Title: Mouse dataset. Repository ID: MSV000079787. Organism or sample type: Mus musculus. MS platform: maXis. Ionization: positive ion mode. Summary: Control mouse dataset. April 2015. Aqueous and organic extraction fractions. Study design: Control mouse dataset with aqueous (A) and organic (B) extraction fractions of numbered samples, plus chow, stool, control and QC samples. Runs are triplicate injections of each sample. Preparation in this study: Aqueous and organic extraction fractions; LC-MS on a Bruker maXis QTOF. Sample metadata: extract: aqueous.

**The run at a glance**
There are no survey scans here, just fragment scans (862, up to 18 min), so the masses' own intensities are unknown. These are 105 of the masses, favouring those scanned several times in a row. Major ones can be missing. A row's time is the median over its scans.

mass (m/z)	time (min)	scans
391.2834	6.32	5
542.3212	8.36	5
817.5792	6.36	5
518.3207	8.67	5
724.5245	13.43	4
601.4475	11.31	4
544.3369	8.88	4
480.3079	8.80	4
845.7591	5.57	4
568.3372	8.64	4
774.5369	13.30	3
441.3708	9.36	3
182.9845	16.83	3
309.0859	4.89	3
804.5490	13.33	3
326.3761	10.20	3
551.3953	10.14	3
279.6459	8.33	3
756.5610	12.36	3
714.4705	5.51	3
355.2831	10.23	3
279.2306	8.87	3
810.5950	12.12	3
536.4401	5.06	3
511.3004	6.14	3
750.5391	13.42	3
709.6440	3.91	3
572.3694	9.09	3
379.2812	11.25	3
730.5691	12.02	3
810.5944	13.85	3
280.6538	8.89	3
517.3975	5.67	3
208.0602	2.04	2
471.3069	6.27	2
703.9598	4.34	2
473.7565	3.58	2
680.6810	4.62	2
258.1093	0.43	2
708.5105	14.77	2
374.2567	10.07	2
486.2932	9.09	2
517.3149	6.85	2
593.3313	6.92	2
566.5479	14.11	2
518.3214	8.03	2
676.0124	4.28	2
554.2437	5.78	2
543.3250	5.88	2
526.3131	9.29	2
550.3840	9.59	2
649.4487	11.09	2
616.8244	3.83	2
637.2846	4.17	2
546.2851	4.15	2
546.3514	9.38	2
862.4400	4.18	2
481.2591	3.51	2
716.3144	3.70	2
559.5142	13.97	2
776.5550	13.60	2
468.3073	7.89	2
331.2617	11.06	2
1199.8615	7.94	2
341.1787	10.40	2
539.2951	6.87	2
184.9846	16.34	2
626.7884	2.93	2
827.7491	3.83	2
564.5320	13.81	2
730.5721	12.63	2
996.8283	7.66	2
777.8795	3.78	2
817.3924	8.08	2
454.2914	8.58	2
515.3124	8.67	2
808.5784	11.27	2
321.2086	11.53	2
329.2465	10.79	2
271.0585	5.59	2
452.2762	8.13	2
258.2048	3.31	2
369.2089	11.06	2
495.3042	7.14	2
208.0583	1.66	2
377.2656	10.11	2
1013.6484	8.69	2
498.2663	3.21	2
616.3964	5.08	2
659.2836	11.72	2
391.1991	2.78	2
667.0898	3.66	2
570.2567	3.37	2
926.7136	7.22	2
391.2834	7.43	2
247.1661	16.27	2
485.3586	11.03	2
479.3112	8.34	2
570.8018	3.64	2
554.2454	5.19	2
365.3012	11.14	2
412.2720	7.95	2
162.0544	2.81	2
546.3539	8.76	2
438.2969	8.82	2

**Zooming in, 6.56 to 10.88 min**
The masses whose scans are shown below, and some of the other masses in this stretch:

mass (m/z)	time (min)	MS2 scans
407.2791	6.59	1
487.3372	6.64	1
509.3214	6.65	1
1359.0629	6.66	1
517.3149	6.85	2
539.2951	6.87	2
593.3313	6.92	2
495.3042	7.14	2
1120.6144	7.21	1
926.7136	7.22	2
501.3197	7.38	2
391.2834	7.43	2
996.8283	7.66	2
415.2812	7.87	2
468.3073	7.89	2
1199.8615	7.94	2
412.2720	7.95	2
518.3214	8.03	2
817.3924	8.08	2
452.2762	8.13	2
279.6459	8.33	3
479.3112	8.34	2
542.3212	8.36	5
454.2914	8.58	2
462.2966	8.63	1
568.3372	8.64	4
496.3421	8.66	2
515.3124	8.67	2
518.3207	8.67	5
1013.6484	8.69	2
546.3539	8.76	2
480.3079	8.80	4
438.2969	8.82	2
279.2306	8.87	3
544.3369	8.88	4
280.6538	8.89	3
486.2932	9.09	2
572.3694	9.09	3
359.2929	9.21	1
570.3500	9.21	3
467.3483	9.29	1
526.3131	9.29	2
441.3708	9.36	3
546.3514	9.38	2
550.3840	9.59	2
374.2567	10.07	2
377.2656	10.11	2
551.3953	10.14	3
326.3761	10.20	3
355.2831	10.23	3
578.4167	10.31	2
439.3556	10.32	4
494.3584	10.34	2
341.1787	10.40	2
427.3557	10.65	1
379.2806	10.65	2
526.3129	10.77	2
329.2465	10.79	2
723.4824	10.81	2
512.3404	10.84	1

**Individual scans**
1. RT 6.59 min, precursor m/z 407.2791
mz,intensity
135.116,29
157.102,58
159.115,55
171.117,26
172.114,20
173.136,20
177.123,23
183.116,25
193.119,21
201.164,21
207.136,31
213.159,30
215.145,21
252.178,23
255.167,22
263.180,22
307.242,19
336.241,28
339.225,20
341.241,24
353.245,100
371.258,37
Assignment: The ion is C24H39O5+. Much of the strong signal is not assigned to this ion.

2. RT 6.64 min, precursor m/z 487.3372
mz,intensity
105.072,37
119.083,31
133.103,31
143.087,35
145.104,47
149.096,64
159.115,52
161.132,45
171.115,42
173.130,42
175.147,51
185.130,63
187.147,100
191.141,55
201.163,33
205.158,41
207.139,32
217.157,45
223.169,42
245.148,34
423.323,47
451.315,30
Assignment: Best ion formula, uncertain: C30H47O5+. Much of the strong signal is not assigned to this ion.

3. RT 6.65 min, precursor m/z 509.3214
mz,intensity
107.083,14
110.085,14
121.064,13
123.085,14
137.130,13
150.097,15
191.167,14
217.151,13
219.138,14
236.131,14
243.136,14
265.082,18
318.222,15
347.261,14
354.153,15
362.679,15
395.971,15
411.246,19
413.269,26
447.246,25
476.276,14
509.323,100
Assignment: Best ion formula, uncertain: C30H46NaO5+. Another ion of the same compound would help confirm this. Much of the strong signal is not assigned to this ion.

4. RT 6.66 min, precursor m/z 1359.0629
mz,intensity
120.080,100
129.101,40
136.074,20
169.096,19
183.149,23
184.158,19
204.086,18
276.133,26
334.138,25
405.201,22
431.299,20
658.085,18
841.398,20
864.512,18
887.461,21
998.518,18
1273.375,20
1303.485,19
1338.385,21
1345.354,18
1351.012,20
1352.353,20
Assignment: Small ions: 120.080 C8H10N+.

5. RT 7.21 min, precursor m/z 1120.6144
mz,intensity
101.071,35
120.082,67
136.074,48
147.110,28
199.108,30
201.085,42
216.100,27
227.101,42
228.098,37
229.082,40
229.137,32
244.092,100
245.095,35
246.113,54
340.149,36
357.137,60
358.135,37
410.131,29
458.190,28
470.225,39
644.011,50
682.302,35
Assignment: Small ions: 120.082 C8H10N+, 101.071 C4H9N2O+.

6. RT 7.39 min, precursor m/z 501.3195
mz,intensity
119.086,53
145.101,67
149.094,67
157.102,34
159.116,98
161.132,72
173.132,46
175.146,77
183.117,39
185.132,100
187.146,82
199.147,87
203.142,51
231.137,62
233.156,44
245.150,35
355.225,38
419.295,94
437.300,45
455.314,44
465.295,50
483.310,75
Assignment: The ion is C30H45O6+. Confidence 1.00.
Annotated peaks: m/z 119.086 C9H11+ | m/z 145.101 C11H13+ | m/z 159.116 C12H15+ | m/z 161.132 C12H17+ | m/z 173.132 C13H17+ | m/z 183.117 C14H15+ | m/z 185.132 C14H17+ | m/z 199.147 C15H19+ | m/z 203.142 C14H19O+ | m/z 231.137 C15H19O2+ | m/z 355.225 C23H31O3+ | m/z 419.295 C29H39O2+ | m/z 455.314 C29H43O4+ (loss of CH2O2) | m/z 465.295 C30H41O4+ (loss of 2 H2O) | m/z 483.310 C30H43O5+ (loss of H2O)

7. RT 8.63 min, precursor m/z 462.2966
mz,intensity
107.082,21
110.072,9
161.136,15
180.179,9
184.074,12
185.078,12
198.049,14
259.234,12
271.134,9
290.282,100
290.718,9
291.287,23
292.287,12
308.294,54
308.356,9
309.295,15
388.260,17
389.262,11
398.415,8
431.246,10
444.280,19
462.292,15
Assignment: The ion is C23H45NO6P+. Confidence 0.92. Likely class: Glycerophospholipids.
Annotated peaks: m/z 184.074 C5H15NO4P+ | m/z 290.282 C20H36N+ | m/z 308.294 C20H38NO+ | m/z 388.260 C20H39NO4P+ (loss of C3H6O2) | m/z 462.292 precursor

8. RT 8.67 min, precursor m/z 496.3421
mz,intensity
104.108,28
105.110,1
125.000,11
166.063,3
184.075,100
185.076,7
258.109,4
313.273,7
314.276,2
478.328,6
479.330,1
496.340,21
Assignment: LPC 16:0, C24H50NO7P, [M+H]+ (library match). Compound class: lysophosphatidylcholine.
Annotated peaks: m/z 104.108 C5H14NO+ | m/z 125.000 C2H6O4P+ | m/z 166.063 C5H13NO3P+ | m/z 184.075 C12H10NO+ | m/z 258.109 C8H21NO6P+ | m/z 313.273 C19H37O3+ | m/z 478.328 C24H49NO6P+ (loss of H2O) | m/z 496.340 precursor

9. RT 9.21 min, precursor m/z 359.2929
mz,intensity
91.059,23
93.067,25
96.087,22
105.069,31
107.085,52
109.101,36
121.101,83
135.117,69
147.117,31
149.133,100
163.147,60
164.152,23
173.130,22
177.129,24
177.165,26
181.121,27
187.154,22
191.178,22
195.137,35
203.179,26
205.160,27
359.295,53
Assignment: The ion is C24H39O2+. Confidence 1.00. Likely class: Steroids and steroid derivatives.
Annotated peaks: m/z 105.069 C8H9+ | m/z 107.085 C8H11+ | m/z 109.101 C8H13+ | m/z 121.101 C9H13+ | m/z 135.117 C10H15+ | m/z 147.117 C11H15+ | m/z 149.133 C11H17+ | m/z 163.147 C12H19+ | m/z 181.121 C11H17O2+ | m/z 191.178 C14H23+ | m/z 195.137 C12H19O2+ | m/z 203.179 C15H23+ | m/z 359.295 precursor

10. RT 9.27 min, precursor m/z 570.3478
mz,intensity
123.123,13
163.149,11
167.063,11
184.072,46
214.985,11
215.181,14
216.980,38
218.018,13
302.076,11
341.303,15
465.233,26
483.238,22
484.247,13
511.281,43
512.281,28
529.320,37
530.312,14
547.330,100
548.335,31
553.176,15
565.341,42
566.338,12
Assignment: Best ion formula, uncertain: C28H54NNaO7P+. A better scan would help confirm this. Much of the strong signal is not assigned to this ion.

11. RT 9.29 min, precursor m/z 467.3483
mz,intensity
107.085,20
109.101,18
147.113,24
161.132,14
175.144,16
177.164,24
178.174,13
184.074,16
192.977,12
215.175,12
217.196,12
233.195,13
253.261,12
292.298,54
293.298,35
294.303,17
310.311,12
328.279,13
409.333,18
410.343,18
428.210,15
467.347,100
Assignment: Small ions: 161.132 C12H17+, 109.101 C8H13+, 107.085 C8H11+.

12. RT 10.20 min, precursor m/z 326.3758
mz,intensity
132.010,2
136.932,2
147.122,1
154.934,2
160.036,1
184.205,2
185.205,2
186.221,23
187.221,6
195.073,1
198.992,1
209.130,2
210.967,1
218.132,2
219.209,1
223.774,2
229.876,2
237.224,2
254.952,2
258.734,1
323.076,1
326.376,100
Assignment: [M]+ of C22H48N; a weak lead is Didecyl-dimethylammonium, CCCCCCCCCC[N+](C)(C)CCCCCCCCCC or something close to it. Confidence 0.58.
Annotated peaks: m/z 184.205 C12H26N+ | m/z 186.221 C12H28N+ | m/z 326.376 precursor

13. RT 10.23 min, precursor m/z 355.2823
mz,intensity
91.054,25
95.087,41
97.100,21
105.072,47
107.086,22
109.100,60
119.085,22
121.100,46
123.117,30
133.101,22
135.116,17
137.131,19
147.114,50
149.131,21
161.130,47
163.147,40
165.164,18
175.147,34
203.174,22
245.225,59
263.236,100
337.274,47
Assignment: Ion C21H39O4+, likely [M+H]+ of C21H38O4; structure open. Confidence 0.98. Likely class: Fatty Acyls.
Annotated peaks: m/z 91.054 C7H7+ | m/z 97.100 C7H13+ | m/z 107.086 C8H11+ | m/z 109.100 C8H13+ | m/z 119.085 C9H11+ | m/z 123.117 C9H15+ | m/z 133.101 C10H13+ | m/z 135.116 C10H15+ | m/z 137.131 C10H17+ | m/z 149.131 C11H17+ | m/z 163.147 C12H19+ | m/z 165.164 C12H21+ | m/z 175.147 C13H19+ | m/z 245.225 C18H29+ | m/z 263.236 C18H31O+ (loss of C3H8O3) | m/z 337.274 C21H37O3+ (loss of H2O)

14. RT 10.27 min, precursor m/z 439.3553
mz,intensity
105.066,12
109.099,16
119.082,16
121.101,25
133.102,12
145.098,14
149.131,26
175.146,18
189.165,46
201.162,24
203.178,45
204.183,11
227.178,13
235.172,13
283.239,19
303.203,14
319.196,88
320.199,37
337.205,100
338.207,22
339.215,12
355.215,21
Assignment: Best ion formula, uncertain: C30H47O2+. Much of the strong signal is not assigned to this ion.

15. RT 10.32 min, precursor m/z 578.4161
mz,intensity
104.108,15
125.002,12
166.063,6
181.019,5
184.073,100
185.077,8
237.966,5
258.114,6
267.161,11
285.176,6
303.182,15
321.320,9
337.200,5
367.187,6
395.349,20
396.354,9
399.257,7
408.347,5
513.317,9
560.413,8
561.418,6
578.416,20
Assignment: Probably LPC 22:1, C30H60NO7P, as [M+H]+. Confidence 0.84.
Annotated peaks: m/z 166.063 C5H13NO3P+ | m/z 184.073 C5H15NO4P+ | m/z 303.182 C18H25NO3+• | m/z 367.187 C16H32O7P+ | m/z 395.349 C25H47O3+ | m/z 408.347 C25H46NO3+ | m/z 578.416 precursor

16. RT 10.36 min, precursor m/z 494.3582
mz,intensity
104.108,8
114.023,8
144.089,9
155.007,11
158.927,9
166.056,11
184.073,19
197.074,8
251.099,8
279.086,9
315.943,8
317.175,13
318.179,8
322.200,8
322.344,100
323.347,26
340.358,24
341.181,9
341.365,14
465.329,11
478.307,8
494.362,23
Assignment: Best ion formula, uncertain: C25H53NO6P+. Confidence 0.86.
Annotated peaks: m/z 104.108 C5H14NO+ | m/z 184.073 C5H15NO4P+ | m/z 322.344 C22H44N+ | m/z 340.358 C22H46NO+ | m/z 465.329 C24H50O6P+ (loss of CH3N) | m/z 494.362 precursor

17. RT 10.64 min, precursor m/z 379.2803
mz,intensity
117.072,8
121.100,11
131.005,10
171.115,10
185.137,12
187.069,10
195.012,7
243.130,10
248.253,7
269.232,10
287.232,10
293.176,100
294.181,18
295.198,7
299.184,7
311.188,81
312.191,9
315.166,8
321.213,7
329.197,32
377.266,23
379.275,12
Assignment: Best ion formula, uncertain: C23H39O4+. A better scan would help confirm this.

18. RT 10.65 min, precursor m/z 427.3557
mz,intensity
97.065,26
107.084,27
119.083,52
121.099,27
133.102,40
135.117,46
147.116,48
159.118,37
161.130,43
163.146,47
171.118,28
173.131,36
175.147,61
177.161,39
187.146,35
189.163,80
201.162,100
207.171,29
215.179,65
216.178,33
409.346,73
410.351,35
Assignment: The ion is C29H47O2+. Confidence 1.00.
Annotated peaks: m/z 97.065 C6H9O+ | m/z 107.084 C8H11+ | m/z 135.117 C10H15+ | m/z 147.116 C11H15+ | m/z 173.131 C13H17+ | m/z 175.147 C13H19+ | m/z 189.163 C14H21+ | m/z 201.162 C15H21+ | m/z 215.179 C16H23+ | m/z 409.346 C29H45O+ (loss of H2O)

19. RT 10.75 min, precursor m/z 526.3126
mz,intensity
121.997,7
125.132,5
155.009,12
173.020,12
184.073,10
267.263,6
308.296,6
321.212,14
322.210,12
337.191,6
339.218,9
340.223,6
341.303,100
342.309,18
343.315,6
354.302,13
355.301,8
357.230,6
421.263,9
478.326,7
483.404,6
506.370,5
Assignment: Tentatively the lipid LPS 18:0 (C24H48NO9P, [M+H]+). Confidence 0.55.
Annotated peaks: m/z 125.132 C9H17+ | m/z 155.009 C3H8O5P+ | m/z 173.020 C3H10O6P+ | m/z 184.073 C5H15NO4P+ | m/z 308.296 C20H38NO+ | m/z 340.223 C15H35NO5P+ | m/z 341.303 C21H41O3+ | m/z 354.302 C21H40NO3+

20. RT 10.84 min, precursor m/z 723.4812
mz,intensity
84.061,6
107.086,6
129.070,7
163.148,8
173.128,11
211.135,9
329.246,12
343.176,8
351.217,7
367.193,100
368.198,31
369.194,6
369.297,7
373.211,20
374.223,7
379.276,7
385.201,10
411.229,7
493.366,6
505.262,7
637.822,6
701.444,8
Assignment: Small ions: 163.148 C12H19+, 129.070 C10H9+, 107.086 C8H11+.

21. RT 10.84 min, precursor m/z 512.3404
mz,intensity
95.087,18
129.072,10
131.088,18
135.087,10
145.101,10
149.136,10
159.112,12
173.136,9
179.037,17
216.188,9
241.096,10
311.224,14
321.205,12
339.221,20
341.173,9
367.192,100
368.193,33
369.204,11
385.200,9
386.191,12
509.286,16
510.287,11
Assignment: Best ion formula, uncertain: C28H50NO5S+. A better scan would help confirm this. Confidence 0.73.
Annotated peaks: m/z 129.072 C7H13S+ | m/z 131.088 C7H15S+ | m/z 145.101 C11H13+ | m/z 173.136 C10H21S+ | m/z 179.037 C6H11O4S+ | m/z 321.205 C19H29O4+ | m/z 367.192 C20H31O4S+

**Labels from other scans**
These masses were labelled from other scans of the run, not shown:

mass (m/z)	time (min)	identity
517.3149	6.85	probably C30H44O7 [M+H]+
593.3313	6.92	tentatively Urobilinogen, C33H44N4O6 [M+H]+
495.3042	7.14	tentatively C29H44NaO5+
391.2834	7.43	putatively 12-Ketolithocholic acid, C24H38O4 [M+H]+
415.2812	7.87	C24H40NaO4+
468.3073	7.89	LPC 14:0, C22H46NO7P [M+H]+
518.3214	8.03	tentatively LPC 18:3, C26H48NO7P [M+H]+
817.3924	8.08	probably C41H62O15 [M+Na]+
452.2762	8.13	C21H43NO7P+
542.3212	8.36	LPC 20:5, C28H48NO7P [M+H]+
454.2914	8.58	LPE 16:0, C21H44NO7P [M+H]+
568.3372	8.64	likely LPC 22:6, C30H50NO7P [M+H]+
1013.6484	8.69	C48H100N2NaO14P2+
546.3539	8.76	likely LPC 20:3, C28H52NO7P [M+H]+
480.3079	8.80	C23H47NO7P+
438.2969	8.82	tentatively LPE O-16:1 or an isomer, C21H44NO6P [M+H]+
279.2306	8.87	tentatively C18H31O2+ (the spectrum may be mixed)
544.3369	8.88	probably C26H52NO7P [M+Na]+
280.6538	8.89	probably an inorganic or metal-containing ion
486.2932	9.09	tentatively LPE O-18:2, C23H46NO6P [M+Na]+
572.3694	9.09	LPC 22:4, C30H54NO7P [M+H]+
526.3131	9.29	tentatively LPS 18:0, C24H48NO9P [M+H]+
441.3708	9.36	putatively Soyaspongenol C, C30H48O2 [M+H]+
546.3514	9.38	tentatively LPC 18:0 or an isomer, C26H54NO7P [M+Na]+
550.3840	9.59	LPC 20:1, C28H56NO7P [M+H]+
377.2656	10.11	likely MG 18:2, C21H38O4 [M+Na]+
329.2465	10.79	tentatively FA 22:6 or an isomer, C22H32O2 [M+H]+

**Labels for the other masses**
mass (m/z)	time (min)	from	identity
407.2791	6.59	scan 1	probably C24H39O5+ (the spectrum may be mixed)
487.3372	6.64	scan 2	tentatively C30H47O5+ (the spectrum may be mixed)
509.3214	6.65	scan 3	tentatively C30H46NaO5+ (the spectrum may be mixed)
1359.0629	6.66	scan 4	not assigned
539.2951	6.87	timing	probably [M+Na]+ of the molecule that gives 517.3149 (C30H44O7)
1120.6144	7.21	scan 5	not assigned
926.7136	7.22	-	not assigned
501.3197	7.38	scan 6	C30H45O6+
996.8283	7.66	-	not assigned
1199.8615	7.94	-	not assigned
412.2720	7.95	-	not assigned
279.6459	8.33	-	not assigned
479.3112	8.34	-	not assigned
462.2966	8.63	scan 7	C23H45NO6P+
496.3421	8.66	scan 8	putatively LPC 16:0, C24H50NO7P [M+H]+
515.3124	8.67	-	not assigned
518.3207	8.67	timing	probably [M+Na]+ of the molecule that gives 496.3421 (putatively LPC 16:0)
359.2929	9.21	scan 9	C24H39O2+
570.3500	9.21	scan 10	tentatively C28H54NNaO7P+ (the spectrum may be mixed)
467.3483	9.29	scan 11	not assigned
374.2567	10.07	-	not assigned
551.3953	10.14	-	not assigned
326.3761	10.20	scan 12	tentatively Didecyl-dimethylammonium or an isomer, C22H48N [M]+, usually a lab contaminant
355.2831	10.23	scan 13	probably C21H38O4 [M+H]+
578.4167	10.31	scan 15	likely LPC 22:1, C30H60NO7P [M+H]+
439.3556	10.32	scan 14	tentatively C30H47O2+ (the spectrum may be mixed)
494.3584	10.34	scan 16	tentatively C25H53NO6P+
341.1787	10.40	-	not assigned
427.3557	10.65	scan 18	C29H47O2+
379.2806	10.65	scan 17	tentatively C23H39O4+
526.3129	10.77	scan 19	tentatively LPS 18:0, C24H48NO9P [M+H]+
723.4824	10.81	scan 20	not assigned
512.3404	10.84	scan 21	tentatively C28H50NO5S+

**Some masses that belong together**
- At 6.85 min, 2 masses probably come from one molecule, C30H44O7: 517.3149 [M+H]+ and 539.2951 [M+Na]+.
- At 8.66 min, 2 masses probably come from one molecule, putatively LPC 16:0 (C24H50NO7P): 496.3421 [M+H]+ and 518.3207 [M+Na]+.